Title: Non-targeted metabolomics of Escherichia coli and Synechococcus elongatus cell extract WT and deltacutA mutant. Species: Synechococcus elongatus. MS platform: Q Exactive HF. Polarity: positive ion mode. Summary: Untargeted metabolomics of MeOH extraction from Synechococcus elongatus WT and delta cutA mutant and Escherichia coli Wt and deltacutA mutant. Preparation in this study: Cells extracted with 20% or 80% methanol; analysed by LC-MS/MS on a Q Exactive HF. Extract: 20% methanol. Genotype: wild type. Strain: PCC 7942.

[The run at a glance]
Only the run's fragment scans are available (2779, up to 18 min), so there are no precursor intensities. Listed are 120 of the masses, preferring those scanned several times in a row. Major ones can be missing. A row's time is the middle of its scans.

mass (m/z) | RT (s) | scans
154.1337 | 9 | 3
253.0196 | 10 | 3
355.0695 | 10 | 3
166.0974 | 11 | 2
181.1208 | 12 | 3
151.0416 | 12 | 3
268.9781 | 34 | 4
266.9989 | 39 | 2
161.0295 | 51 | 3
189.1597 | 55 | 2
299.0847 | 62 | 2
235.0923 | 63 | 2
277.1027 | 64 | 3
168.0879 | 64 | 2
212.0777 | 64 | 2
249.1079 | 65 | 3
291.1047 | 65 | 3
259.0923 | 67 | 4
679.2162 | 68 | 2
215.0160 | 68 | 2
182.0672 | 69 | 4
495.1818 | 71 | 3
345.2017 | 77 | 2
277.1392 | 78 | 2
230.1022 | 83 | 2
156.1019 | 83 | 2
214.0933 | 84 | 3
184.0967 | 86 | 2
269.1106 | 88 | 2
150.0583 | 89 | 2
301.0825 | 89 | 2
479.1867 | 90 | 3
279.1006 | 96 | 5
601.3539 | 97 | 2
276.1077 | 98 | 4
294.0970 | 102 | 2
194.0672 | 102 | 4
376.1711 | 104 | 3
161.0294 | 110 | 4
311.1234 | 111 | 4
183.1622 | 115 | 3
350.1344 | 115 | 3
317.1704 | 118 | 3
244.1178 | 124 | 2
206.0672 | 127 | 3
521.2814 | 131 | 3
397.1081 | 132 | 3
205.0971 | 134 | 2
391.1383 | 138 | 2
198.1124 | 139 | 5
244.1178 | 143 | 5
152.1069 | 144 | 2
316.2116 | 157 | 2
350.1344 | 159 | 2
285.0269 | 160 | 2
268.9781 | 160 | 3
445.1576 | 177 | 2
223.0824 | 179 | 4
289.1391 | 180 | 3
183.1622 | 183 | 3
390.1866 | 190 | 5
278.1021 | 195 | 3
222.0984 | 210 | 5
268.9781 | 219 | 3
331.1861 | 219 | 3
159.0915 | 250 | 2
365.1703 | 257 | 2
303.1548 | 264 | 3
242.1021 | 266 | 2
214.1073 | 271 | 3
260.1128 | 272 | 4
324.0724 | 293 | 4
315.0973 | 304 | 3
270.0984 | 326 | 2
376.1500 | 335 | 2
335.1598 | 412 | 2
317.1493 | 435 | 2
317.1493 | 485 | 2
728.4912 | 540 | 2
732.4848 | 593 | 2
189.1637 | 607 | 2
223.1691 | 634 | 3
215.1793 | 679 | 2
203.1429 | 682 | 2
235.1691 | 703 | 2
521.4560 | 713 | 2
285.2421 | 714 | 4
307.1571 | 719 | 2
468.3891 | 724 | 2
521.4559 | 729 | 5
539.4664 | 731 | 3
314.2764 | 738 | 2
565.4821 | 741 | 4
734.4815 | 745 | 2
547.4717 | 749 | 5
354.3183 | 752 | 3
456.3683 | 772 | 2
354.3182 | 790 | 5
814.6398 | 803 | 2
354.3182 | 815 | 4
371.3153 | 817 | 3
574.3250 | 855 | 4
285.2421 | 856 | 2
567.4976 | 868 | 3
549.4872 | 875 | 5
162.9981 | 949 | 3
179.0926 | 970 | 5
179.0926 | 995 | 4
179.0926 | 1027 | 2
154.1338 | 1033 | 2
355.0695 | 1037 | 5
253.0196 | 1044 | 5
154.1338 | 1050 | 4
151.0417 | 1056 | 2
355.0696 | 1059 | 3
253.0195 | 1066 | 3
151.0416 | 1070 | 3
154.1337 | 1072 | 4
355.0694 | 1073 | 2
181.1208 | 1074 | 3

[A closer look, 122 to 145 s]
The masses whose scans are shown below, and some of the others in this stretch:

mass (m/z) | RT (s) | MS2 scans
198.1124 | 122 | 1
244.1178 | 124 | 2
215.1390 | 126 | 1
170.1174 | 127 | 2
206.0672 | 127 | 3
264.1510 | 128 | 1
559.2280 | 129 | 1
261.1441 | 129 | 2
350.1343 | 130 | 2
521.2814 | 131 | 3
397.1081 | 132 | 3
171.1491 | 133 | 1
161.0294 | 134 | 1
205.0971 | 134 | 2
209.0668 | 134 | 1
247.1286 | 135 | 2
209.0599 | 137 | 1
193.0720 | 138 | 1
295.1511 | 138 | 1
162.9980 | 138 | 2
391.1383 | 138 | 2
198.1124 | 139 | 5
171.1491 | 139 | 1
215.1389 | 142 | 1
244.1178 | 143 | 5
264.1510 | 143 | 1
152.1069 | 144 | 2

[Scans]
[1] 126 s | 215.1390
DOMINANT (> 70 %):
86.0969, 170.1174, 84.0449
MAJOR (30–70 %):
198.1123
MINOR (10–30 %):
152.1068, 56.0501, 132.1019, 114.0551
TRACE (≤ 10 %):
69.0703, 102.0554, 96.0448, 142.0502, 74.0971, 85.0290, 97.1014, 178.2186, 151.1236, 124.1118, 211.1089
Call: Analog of gamma-Glutamylleucine (CC(C)CC(N=C(O)CCC(N)C(=O)O)C(=O)O); mass difference -46.0055, -CH2O2. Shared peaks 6, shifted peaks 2. Likely C10H18N2O3, observed as [M+H]+. The formula is firmer than the structure.
Fragment ions:
84.0449 = C4H6NO+
86.0969 = C5H12N+
96.0448 = C5H6NO+
114.0551 = C5H8NO2+
124.1118 = C8H14N+
132.1019 = C6H14NO2+
142.0502 = C6H8NO3+
151.1236 = C9H15N2+
152.1068 = C9H14NO+
170.1174 = C9H16NO2+
198.1123 = C10H16NO3+

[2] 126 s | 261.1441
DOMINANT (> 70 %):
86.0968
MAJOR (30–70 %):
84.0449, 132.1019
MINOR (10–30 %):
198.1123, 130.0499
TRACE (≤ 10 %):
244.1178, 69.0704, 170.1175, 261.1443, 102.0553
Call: Putatively gamma-Glutamylleucine (C11H20N2O5, [M+H]+): CC(C)CC(N=C(O)CCC(N)C(=O)O)C(=O)O Regioisomers cannot be ruled out by MS2.
Fragment ions:
84.0449 = C4H6NO+
86.0968 = C5H12N+
102.0553 = C4H8NO2+
130.0499 = C5H8NO3+
132.1019 = C6H14NO2+
170.1175 = C9H16NO2+
198.1123 = C10H16NO3+
244.1178 = C11H18NO5+
261.1443 = C11H21N2O5+ precursor

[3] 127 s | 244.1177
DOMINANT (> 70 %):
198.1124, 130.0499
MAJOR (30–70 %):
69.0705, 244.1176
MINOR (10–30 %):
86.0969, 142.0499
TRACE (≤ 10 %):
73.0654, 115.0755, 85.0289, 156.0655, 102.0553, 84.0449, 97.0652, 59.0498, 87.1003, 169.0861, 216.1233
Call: Ion formula C11H18NO5+; adduct and structure open.
Fragment ions:
69.0705 = C5H9+
73.0654 = C4H9O+
84.0449 = C4H6NO+
85.0289 = C4H5O2+
86.0969 = C5H12N+
97.0652 = C6H9O+
102.0553 = C4H8NO2+
115.0755 = C6H11O2+
130.0499 = C5H8NO3+
142.0499 = C6H8NO3+
156.0655 = C7H10NO3+
198.1124 = C10H16NO3+
244.1176 = C11H18NO5+ precursor

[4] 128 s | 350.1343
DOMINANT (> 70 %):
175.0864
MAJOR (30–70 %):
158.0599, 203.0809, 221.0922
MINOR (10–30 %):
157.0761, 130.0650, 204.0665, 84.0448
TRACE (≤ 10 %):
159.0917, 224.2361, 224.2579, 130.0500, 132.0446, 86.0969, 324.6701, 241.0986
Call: C16H20N3O6+; most likely C16H19N3O6 as [M+H]+. No structure assigned.
Fragment ions:
84.0448 = C4H6NO+
86.0969 = C5H12N+
130.0500 = C5H8NO3+
130.0650 = C9H8N+
132.0446 = C8H6NO+
157.0761 = C10H9N2+
158.0599 = C10H8NO+
159.0917 = C10H11N2+
175.0864 = C10H11N2O+
204.0665 = C11H10NO3+
221.0922 = C11H13N2O3+
Structure candidates for C16H19N3O6 [M+H]+, most likely first:
NC(CCC(=O)NC(CC1C(=O)Nc2ccccc21)C(=O)O)C(=O)O (in silico), p=0.14
not listed, p=0.86

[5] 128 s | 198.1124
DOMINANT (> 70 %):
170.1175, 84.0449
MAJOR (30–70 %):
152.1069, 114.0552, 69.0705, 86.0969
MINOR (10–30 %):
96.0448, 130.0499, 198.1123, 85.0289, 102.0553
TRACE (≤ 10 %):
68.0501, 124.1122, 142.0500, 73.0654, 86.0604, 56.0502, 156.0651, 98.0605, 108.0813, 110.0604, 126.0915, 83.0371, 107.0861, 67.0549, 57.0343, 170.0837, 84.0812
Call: Ion formula C10H16NO3+; adduct and structure open.
Fragment ions:
68.0501 = C4H6N+
69.0705 = C5H9+
84.0449 = C4H6NO+
85.0289 = C4H5O2+
86.0969 = C5H12N+
96.0448 = C5H6NO+
102.0553 = C4H8NO2+
114.0552 = C5H8NO2+
124.1122 = C8H14N+
130.0499 = C5H8NO3+
142.0500 = C6H8NO3+
152.1069 = C9H14NO+
170.1175 = C9H16NO2+
198.1123 = C10H16NO3+ precursor

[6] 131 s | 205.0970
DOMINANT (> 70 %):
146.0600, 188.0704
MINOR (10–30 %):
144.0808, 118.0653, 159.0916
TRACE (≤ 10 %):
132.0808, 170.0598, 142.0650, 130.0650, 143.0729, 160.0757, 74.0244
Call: Neutral formula C11H12N2O2 ([M+H]+); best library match Tryptophan, SMILES NC(Cc1c[nH]c2ccccc12)C(=O)O. Could also be O=C(O)CNCc1c[nH]c2ccccc12.
Fragment ions:
74.0244 = C2H4NO2+
118.0653 = C8H8N+
130.0650 = C9H8N+
132.0808 = C9H10N+
142.0650 = C10H8N+
144.0808 = C10H10N+
146.0600 = C9H8NO+
159.0916 = C10H11N2+
160.0757 = C10H10NO+
170.0598 = C11H8NO+
188.0704 = C11H10NO2+

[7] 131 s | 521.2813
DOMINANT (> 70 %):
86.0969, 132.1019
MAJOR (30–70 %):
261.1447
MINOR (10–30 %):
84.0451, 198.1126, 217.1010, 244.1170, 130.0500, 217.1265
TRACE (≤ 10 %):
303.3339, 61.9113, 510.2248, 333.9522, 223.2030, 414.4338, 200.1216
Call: Ion formula C22H41N4O10+; adduct and structure open. Likely class: Carboxylic acids and derivatives.
Fragment ions:
84.0451 = C4H6NO+
86.0969 = C5H12N+
130.0500 = C5H8NO3+
132.1019 = C6H14NO2+
198.1126 = C10H16NO3+
217.1010 = C17H13+
244.1170 = C9H16N4O4+•
261.1447 = C11H21N2O5+

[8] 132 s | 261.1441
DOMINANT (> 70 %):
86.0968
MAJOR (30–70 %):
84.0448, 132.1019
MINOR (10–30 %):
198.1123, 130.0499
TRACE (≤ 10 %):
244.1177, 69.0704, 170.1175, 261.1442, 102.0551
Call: C11H20N2O5, seen as [M+H]+. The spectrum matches gamma-Glutamylleucine, CC(C)CC(N=C(O)CCC(N)C(=O)O)C(=O)O (MSI level 2). Isomers are not excluded.
Fragment ions:
84.0448 = C4H6NO+
86.0968 = C5H12N+
102.0551 = C4H8NO2+
130.0499 = C5H8NO3+
132.1019 = C6H14NO2+
170.1175 = C9H16NO2+
198.1123 = C10H16NO3+
244.1177 = C11H18NO5+
261.1442 = C11H21N2O5+ precursor

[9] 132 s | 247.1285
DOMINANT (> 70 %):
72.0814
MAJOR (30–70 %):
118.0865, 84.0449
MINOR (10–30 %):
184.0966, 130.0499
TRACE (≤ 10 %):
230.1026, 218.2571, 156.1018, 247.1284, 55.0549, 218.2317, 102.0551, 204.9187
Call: Ion formula C10H19N2O5+; adduct and structure open.
Fragment ions:
55.0549 = C4H7+
72.0814 = C4H10N+
84.0449 = C4H6NO+
118.0865 = C5H12NO2+
130.0499 = C5H8NO3+
156.1018 = C8H14NO2+
184.0966 = C9H14NO3+
230.1026 = C10H16NO5+
247.1284 = C10H19N2O5+ precursor

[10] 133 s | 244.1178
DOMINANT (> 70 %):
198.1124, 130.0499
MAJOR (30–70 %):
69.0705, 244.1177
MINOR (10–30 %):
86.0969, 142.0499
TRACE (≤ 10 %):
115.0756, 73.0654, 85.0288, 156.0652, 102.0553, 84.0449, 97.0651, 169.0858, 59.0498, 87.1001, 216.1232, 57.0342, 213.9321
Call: Ion formula C11H18NO5+; adduct and structure open.
Fragment ions:
69.0705 = C5H9+
73.0654 = C4H9O+
84.0449 = C4H6NO+
85.0288 = C4H5O2+
86.0969 = C5H12N+
102.0553 = C4H8NO2+
115.0756 = C6H11O2+
130.0499 = C5H8NO3+
142.0499 = C6H8NO3+
156.0652 = C7H10NO3+
198.1124 = C10H16NO3+
244.1177 = C11H18NO5+ precursor

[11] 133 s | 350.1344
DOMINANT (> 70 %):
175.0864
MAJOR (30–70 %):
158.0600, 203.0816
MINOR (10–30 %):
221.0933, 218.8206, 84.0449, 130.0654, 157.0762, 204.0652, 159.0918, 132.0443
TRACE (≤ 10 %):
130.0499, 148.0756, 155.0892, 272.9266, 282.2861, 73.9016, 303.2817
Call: C16H20N3O6+; most likely C16H19N3O6 as [M+H]+. No structure assigned.
Fragment ions:
84.0449 = C4H6NO+
130.0499 = C5H8NO3+
130.0654 = C9H8N+
132.0443 = C8H6NO+
148.0756 = C9H10NO+
157.0762 = C10H9N2+
158.0600 = C10H8NO+
159.0918 = C10H11N2+
175.0864 = C10H11N2O+
203.0816 = C11H11N2O2+
204.0652 = C11H10NO3+
221.0933 = C11H13N2O3+
Structure candidates for C16H19N3O6 [M+H]+, most likely first:
NC(CCC(=O)NC(CC1C(=O)Nc2ccccc21)C(=O)O)C(=O)O (in silico), p=0.14
not listed, p=0.86

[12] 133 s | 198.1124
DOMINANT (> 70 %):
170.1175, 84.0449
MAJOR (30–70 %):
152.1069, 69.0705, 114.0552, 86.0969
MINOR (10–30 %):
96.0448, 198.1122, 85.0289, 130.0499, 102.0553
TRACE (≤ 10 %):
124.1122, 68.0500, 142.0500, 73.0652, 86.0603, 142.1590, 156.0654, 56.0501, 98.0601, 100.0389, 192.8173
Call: Ion formula C10H16NO3+; adduct and structure open.
Fragment ions:
68.0500 = C4H6N+
69.0705 = C5H9+
73.0652 = C4H9O+
84.0449 = C4H6NO+
85.0289 = C4H5O2+
86.0969 = C5H12N+
96.0448 = C5H6NO+
102.0553 = C4H8NO2+
114.0552 = C5H8NO2+
124.1122 = C8H14N+
130.0499 = C5H8NO3+
142.0500 = C6H8NO3+
152.1069 = C9H14NO+
170.1175 = C9H16NO2+
198.1122 = C10H16NO3+ precursor

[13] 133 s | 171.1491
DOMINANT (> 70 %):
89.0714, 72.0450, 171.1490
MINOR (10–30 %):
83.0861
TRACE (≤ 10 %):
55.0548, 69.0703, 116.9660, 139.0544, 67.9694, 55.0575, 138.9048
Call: C9H19N2O+; most likely C9H18N2O as [M+H]+. No structure assigned.
Fragment ions:
55.0548 = C4H7+
72.0450 = C3H6NO+
83.0861 = C6H11+
89.0714 = C3H9N2O+
171.1490 = C9H19N2O+ precursor
Structure candidates for C9H18N2O [M+H]+, most likely first:
3-Cyclohexyl-1,1-dimethylurea, CN(C)C(=O)NC1CCCCC1, p=0.28
not listed, p=0.72

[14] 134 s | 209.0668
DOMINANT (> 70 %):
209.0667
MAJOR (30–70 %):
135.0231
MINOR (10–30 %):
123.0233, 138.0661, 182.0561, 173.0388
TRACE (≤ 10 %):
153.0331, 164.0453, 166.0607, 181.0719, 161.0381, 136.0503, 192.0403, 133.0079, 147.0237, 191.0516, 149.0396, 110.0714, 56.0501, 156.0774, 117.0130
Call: C8H9N4O3+; most likely C8H8N4O3 as [M+H]+. No structure assigned.

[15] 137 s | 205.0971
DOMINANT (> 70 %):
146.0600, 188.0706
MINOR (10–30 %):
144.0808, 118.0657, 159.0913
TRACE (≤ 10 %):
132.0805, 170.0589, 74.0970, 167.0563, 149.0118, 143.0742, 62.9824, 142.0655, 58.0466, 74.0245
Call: Neutral formula C11H12N2O2 ([M+H]+); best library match Tryptophan, SMILES c12ccccc1[nH]cc2CC(N)C(=O)O. The spectrum does not separate it from O=C(O)CNCc1c[nH]c2ccccc12.
Fragment ions:
74.0245 = C2H4NO2+
118.0657 = C8H8N+
132.0805 = C9H10N+
142.0655 = C10H8N+
144.0808 = C10H10N+
146.0600 = C9H8NO+
159.0913 = C10H11N2+
188.0706 = C11H10NO2+

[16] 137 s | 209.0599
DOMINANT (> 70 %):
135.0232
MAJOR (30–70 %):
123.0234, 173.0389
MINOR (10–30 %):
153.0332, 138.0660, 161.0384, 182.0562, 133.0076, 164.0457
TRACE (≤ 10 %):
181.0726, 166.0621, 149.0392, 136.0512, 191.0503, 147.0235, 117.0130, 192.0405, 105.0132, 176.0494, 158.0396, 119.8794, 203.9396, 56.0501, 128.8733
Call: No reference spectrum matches. Formula candidates: C14H9O2+ 0.89. Losses from the precursor: 2 H2O to 173.0389.

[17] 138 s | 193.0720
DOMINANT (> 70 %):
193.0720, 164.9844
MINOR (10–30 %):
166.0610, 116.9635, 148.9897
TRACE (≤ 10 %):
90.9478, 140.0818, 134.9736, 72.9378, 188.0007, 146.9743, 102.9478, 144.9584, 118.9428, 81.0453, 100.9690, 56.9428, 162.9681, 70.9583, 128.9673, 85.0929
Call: Tentative composition C8H9N4O2+. The call may need more than this one scan. Much of the strong signal is not assigned to this ion.

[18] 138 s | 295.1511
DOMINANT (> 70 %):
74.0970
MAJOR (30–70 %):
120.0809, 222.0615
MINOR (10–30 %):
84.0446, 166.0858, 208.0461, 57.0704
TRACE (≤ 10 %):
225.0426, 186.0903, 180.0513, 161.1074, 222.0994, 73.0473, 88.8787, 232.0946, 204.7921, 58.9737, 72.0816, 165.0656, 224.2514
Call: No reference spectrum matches. Formula candidates: C12H27N2O2S2+ 0.10. By mass alone: 120.0809 C8H10N+, 84.0446 C4H6NO+, 74.0970 C4H12N+, 57.0704 C4H9+.

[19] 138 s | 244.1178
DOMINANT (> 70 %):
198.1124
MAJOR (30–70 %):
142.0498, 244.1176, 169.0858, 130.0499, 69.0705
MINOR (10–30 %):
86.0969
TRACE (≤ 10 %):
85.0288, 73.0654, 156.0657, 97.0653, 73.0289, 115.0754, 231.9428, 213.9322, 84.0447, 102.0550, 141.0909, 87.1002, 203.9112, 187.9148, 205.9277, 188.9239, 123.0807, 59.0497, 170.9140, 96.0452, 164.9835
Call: C11H18NO5+; most likely C11H17NO5 as [M+H]+. No structure assigned. Likely class: Carboxylic acids and derivatives.
Fragment ions:
69.0705 = C5H9+
73.0654 = C4H9O+
85.0288 = C4H5O2+
86.0969 = C5H12N+
97.0653 = C6H9O+
130.0499 = C5H8NO3+
142.0498 = C6H8NO3+
156.0657 = C7H10NO3+
169.0858 = C9H13O3+
198.1124 = C10H16NO3+
244.1176 = C11H18NO5+ precursor
Structure candidates for C11H17NO5 [M+H]+, most likely first:
CC(C)CC(C(=O)O)N1CC(C(=O)O)CC1=O, p=0.37
CCC(C)C(C(=O)O)N1CC(C(=O)O)CC1=O, p=0.05
not listed, p=0.58

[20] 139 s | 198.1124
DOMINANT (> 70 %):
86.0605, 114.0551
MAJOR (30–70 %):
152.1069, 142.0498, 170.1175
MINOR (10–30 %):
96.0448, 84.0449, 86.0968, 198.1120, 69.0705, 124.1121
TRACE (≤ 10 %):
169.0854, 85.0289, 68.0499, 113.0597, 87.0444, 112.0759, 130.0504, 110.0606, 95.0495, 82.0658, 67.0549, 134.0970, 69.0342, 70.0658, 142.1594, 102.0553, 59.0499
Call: Ion formula C10H16NO3+; adduct and structure open.
Fragment ions:
68.0499 = C4H6N+
69.0705 = C5H9+
82.0658 = C5H8N+
84.0449 = C4H6NO+
85.0289 = C4H5O2+
86.0605 = C4H8NO+
86.0968 = C5H12N+
87.0444 = C4H7O2+
95.0495 = C6H7O+
96.0448 = C5H6NO+
110.0606 = C6H8NO+
112.0759 = C6H10NO+
113.0597 = C6H9O2+
114.0551 = C5H8NO2+
124.1121 = C8H14N+
130.0504 = C5H8NO3+
142.0498 = C6H8NO3+
152.1069 = C9H14NO+
169.0854 = C9H13O3+
170.1175 = C9H16NO2+
198.1120 = C10H16NO3+ precursor

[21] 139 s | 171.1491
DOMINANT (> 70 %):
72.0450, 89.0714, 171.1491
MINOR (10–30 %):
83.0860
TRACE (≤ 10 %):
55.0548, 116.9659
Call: C9H19N2O+; most likely C9H18N2O as [M+H]+. No structure assigned.
Fragment ions:
55.0548 = C4H7+
72.0450 = C3H6NO+
83.0860 = C6H11+
89.0714 = C3H9N2O+
171.1491 = C9H19N2O+ precursor
Structure candidates for C9H18N2O [M+H]+, most likely first:
3-Cyclohexyl-1,1-dimethylurea, CN(C)C(=O)NC1CCCCC1, p=0.28
not listed, p=0.72

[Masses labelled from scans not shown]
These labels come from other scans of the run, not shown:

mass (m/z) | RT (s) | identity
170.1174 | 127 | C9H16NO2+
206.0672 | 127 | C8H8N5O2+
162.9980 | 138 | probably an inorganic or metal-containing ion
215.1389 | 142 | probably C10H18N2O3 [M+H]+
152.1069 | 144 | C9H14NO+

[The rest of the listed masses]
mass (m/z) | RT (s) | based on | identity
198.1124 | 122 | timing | probably [M+H-NH3]+ of the molecule that gives 215.1390 (C10H18N2O3)
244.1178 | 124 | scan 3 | C11H18NO5+
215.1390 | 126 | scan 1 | probably C10H18N2O3 [M+H]+
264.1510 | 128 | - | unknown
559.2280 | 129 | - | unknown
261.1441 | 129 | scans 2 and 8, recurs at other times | putatively gamma-Glutamylleucine or an isomer, C11H20N2O5 [M+H]+ (perhaps background, or a peak's tail)
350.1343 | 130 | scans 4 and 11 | probably C16H19N3O6 [M+H]+
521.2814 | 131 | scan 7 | C22H41N4O10+
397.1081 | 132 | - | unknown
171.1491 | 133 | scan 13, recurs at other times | probably C9H18N2O [M+H]+ (perhaps background, or a peak's tail)
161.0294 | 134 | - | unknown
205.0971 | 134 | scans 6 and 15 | putatively Tryptophan or an isomer, C11H12N2O2 [M+H]+
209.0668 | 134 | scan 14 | probably C8H8N4O3 [M+H]+
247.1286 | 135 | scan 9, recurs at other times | C10H19N2O5+ (perhaps background, or a peak's tail)
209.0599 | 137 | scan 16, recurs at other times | unknown (perhaps background, or a peak's tail)
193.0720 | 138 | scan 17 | tentatively C8H9N4O2+ (the spectrum may be mixed)
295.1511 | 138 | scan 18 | unknown
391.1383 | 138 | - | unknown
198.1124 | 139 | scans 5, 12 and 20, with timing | probably [M+H-NH3]+ of the molecule that gives 215.1389 (C10H18N2O3)
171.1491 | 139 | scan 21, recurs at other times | probably C9H18N2O [M+H]+ (perhaps background, or a peak's tail)
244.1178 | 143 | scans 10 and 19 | probably C11H17NO5 [M+H]+
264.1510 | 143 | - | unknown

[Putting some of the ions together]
- At 126 s, 2 masses probably come from one molecule, C10H18N2O3: 215.1390 [M+H]+ and 198.1124 [M+H-NH3]+.
- At 142 s, 2 masses probably come from one molecule, C10H18N2O3: 215.1389 [M+H]+ and 198.1124 [M+H-NH3]+.